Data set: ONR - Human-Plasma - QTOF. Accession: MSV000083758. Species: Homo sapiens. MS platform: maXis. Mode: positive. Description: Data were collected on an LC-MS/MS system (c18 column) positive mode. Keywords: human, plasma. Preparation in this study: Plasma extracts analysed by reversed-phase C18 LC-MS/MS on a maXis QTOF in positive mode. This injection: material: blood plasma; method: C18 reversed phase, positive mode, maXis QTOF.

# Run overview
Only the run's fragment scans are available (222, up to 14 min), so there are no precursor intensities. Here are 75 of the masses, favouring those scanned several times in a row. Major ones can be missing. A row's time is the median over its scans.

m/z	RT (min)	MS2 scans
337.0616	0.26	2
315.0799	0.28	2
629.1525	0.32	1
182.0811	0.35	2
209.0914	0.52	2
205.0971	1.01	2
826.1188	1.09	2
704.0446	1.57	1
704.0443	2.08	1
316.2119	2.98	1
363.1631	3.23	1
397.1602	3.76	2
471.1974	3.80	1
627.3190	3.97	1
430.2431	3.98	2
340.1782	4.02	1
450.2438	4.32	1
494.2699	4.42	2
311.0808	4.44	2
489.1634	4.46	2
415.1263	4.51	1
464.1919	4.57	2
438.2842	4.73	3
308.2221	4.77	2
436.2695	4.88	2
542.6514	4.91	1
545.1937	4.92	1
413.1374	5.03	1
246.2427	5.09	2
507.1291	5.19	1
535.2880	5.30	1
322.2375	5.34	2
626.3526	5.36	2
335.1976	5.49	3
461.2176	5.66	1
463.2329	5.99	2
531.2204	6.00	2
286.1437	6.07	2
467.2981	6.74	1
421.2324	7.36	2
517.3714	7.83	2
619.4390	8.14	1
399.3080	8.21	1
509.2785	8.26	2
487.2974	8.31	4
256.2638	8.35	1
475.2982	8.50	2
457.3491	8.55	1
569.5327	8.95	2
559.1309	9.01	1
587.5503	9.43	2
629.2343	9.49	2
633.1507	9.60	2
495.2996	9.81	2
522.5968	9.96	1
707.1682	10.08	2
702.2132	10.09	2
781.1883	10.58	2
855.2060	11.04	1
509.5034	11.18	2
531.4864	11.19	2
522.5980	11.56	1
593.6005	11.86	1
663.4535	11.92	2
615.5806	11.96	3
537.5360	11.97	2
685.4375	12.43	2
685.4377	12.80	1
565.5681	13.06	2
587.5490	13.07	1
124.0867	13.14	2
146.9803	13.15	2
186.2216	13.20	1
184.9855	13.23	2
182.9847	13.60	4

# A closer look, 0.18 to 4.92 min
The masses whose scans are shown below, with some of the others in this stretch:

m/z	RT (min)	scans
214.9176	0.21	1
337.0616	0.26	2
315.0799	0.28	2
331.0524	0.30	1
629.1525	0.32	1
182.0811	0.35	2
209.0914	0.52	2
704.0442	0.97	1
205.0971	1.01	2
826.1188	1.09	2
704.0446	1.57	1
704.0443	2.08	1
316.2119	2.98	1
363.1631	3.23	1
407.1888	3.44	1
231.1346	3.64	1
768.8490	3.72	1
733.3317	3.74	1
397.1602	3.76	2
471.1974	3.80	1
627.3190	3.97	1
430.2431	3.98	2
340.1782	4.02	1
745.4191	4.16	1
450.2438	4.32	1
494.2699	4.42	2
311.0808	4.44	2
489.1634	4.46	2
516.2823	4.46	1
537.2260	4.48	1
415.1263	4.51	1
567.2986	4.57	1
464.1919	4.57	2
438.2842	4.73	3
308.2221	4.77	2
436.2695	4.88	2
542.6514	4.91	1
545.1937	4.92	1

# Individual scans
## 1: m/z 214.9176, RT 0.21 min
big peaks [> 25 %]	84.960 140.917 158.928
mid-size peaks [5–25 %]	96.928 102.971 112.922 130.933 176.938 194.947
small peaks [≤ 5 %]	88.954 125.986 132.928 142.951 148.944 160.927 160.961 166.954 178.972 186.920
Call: Likely inorganic or metal-containing ion. Estimated probability 0.80.

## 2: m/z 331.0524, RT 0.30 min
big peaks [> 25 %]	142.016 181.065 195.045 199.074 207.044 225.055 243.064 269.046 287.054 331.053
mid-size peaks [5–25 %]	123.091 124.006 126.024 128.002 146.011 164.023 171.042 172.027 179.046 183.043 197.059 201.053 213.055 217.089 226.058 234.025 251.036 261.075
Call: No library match. Formula: undetermined. By mass alone: 123.091 C7H11N2+.

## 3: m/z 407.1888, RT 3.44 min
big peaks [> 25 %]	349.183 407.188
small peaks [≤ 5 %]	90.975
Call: Best ion formula, uncertain: C16H32NaO10+. A better scan would help confirm this. Estimated probability 0.88.
Fragment ions:
- 349.183: C14H30NaO8+
- 407.188: C16H32NaO10+ (precursor)

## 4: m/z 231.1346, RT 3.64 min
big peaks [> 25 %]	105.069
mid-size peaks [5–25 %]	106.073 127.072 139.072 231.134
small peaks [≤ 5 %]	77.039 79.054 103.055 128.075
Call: [M+H]+ of C11H14N6; best candidate, uncertain: 2-N-[(2-methylphenyl)methyl]-1,3,5-triazine-2,4,6-triamine, Cc1ccccc1CNc1nc(N)nc(N)n1. Estimated probability 0.50.
Possible structures for C11H14N6 [M+H]+ (probability):
- 2-N-[(2-methylphenyl)methyl]-1,3,5-triazine-2,4,6-triamine, Cc1ccccc1CNc1nc(N)nc(N)n1 (50%)
- 2-N-[(4-methylphenyl)methyl]-1,3,5-triazine-2,4,6-triamine, Cc1ccc(CNc2nc(N)nc(N)n2)cc1 (4%)
- none of these (46%)

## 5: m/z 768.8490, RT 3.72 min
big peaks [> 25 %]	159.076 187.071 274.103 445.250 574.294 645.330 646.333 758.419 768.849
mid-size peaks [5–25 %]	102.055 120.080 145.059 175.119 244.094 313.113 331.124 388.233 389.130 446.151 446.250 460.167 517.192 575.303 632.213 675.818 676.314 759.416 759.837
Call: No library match. Formula: undetermined. By mass alone: 159.076 C6H11N2O3+, 120.080 C8H10N+, 102.055 C4H8NO2+.

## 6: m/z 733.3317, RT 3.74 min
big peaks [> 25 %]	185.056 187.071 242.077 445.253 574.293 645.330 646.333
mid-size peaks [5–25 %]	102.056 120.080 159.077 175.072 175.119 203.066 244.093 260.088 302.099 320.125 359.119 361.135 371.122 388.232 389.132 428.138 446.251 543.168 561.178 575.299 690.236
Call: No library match. Formula: undetermined. By mass alone: 120.080 C8H10N+. Commonly read as 120.080 (phenylalanine immonium), though other structures fit.

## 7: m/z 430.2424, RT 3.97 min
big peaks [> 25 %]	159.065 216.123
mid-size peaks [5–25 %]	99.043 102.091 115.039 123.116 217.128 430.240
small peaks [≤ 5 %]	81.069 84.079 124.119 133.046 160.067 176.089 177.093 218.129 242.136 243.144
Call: Likely COC(=O)CCC(=O)OCCN1C(C)(C)CC(OC(=O)CCC(=O)OC)CC1(C)C (C21H35NO8, [M+H]+). Estimated probability 0.78. Likely class: Carboxylic acids and derivatives.
Fragment ions:
- 99.043: C5H7O2+
- 102.091: C5H12NO+
- 115.039: C5H7O3+ (*C(=O)CCC(=O)OC)
- 123.116: C9H15+
- 159.065: C7H11O4+ (*CCOC(=O)CCC(=O)OC)
- 216.123: C10H18NO4+
- 430.240: C21H36NO8+ (precursor)
Possible structures for C21H35NO8 [M+H]+ (probability):
- COC(=O)CCC(=O)OCCN1C(C)(C)CC(OC(=O)CCC(=O)OC)CC1(C)C (78%)
- none of these (22%)

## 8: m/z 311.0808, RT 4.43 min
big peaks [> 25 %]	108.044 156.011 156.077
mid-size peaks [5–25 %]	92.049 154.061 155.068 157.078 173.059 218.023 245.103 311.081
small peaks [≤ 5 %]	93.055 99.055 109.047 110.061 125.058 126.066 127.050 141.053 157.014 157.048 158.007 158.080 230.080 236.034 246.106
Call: Likely Sulfadimethoxine, COc1cc(NS(=O)(=O)c2ccc(N)cc2)nc(OC)n1 (C12H14N4O4S, [M+H]+). Estimated probability 0.79. Likely class: Benzene and substituted derivatives.
Fragment ions:
- 92.049: C6H6N+ (*c1ccc(N)cc1)
- 108.044: C6H6NO+
- 154.061: C6H8N3O2+ (*Nc1cc(OC)nc(OC)n1)
- 156.011: C6H6NO2S+ (*S(=O)(=O)c1ccc(N)cc1)
- 156.077: C6H10N3O2+ (*Nc1cc(OC)nc(OC)n1)
- 218.023: C6H8N3O4S+ (*S(=O)(=O)Nc1cc(OC)nc(OC)n1)
- 245.103: C12H13N4O2+
- 311.081: C12H15N4O4S+ (precursor)
Possible structures for C12H14N4O4S [M+H]+ (probability):
- Sulfadimethoxine, COc1cc(NS(=O)(=O)c2ccc(N)cc2)nc(OC)n1 (79%)
- sulphamoprine, COc1cc(OC)nc(NS(=O)(=O)c2ccc(N)cc2)n1 (9%)
- Sulfadoxine, COc1ncnc(NS(=O)(=O)c2ccc(N)cc2)c1OC (5%)
- none of these (7%)

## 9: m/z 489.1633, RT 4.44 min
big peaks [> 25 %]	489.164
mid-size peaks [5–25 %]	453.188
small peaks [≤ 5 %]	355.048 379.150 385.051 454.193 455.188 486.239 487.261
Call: Best ion formula, uncertain: C24H31ClNaO7+. A better scan would help confirm this.

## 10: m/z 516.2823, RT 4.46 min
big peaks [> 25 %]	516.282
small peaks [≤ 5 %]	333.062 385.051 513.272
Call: Best ion formula, uncertain: C22H46NO10S+. A better scan would help confirm this.

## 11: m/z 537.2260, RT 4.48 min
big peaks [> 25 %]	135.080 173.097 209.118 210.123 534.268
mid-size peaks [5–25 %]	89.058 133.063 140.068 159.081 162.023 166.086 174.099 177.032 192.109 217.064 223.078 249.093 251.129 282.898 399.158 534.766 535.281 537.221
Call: C26H37N2O8S+; most likely C26H36N2O8S as [M+H]+. No structure assigned. Estimated probability 0.79.
Fragment ions:
- 135.080: C9H11O+
- 159.081: C11H11O+
- 166.086: C9H12NO2+
- 209.118: C12H17O3+
- 223.078: C12H15O2S+
- 249.093: C14H17O2S+
- 399.158: C18H27N2O6S+
- 537.221: C26H37N2O8S+ (precursor)
Possible structures for C26H36N2O8S [M+H]+ (probability):
- CC(C)(c1ccc(OCC(O)CO)cc1)c1ccc(OCC(O)CSCC(N)C(=O)NCC(=O)O)cc1 (in silico) (16%)
- none of these (84%)

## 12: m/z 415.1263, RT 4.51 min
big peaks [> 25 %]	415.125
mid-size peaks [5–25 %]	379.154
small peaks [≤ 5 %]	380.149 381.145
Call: Best ion formula, uncertain: C25H25ClNaS+. A better scan would help confirm this.

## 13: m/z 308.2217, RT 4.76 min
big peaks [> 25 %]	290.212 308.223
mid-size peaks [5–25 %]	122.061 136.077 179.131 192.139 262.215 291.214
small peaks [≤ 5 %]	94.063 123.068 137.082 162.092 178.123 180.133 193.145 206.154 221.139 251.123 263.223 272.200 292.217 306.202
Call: Composition C18H30NO3+; not identified further. A better scan would help confirm this.

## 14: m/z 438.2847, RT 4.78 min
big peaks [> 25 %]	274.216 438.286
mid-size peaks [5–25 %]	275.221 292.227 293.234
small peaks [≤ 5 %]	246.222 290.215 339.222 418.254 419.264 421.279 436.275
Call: Best ion formula, uncertain: C24H40NO6+. Estimated probability 0.57.
Fragment ions:
- 246.222: C17H28N+
- 274.216: C18H28NO+
- 292.227: C18H30NO2+
- 438.286: C24H40NO6+ (precursor)

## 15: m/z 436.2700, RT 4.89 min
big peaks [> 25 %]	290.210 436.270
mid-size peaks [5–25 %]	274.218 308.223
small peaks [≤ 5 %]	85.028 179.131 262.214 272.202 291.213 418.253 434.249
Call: Composition C24H38NO6+; not identified further.

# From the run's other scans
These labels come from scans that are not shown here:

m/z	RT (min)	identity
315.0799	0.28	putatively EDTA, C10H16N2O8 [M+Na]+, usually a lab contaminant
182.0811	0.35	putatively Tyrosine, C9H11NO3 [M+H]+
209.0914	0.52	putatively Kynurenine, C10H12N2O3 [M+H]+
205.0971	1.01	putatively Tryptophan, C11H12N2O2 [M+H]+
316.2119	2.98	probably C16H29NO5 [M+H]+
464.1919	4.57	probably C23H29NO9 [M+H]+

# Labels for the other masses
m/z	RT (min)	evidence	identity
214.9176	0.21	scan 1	probably an inorganic or metal-containing ion
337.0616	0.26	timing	probably [M+2Na-H]+ of the molecule that gives 315.0799 (putatively EDTA), usually a lab contaminant
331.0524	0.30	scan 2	unknown
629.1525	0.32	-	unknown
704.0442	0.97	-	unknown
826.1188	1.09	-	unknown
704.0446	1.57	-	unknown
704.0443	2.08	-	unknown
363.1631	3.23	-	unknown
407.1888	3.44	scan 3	tentatively C16H32NaO10+
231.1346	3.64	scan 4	tentatively 2-N-[(2-methylphenyl)methyl]-1,3,5-triazine-2,4,6-triamine, C11H14N6 [M+H]+
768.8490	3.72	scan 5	unknown
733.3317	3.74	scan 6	unknown
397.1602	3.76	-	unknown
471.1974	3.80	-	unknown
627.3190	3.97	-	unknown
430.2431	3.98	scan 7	likely COC(=O)CCC(=O)OCCN1C(C)(C)CC(OC(=O)CCC(=O)OC)CC1(C)C, C21H35NO8 [M+H]+, usually a lab contaminant
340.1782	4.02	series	likely an ethoxylated polymer, one of a series 44.026 Da apart in neutral mass
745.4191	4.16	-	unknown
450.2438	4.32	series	likely an ethoxylated polymer, one of a series 44.026 Da apart in neutral mass
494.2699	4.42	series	likely an ethoxylated polymer, one of a series 44.026 Da apart in neutral mass
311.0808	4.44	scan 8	likely Sulfadimethoxine, C12H14N4O4S [M+H]+, often an added standard
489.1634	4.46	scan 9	tentatively C24H31ClNaO7+
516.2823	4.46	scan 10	tentatively C22H46NO10S+, in a PEG-type series, so probably a contaminant
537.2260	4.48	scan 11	probably C26H36N2O8S [M+H]+
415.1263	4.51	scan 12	tentatively C25H25ClNaS+
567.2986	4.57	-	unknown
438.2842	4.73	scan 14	tentatively C24H40NO6+
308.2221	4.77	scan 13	probably C18H30NO3+
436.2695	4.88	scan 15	probably C24H38NO6+
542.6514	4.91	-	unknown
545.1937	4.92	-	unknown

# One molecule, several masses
- At 0.28 min, 2 masses probably come from one molecule, putatively EDTA (C10H16N2O8), usually a lab contaminant: 315.0799 [M+Na]+ and 337.0616 [M+2Na-H]+.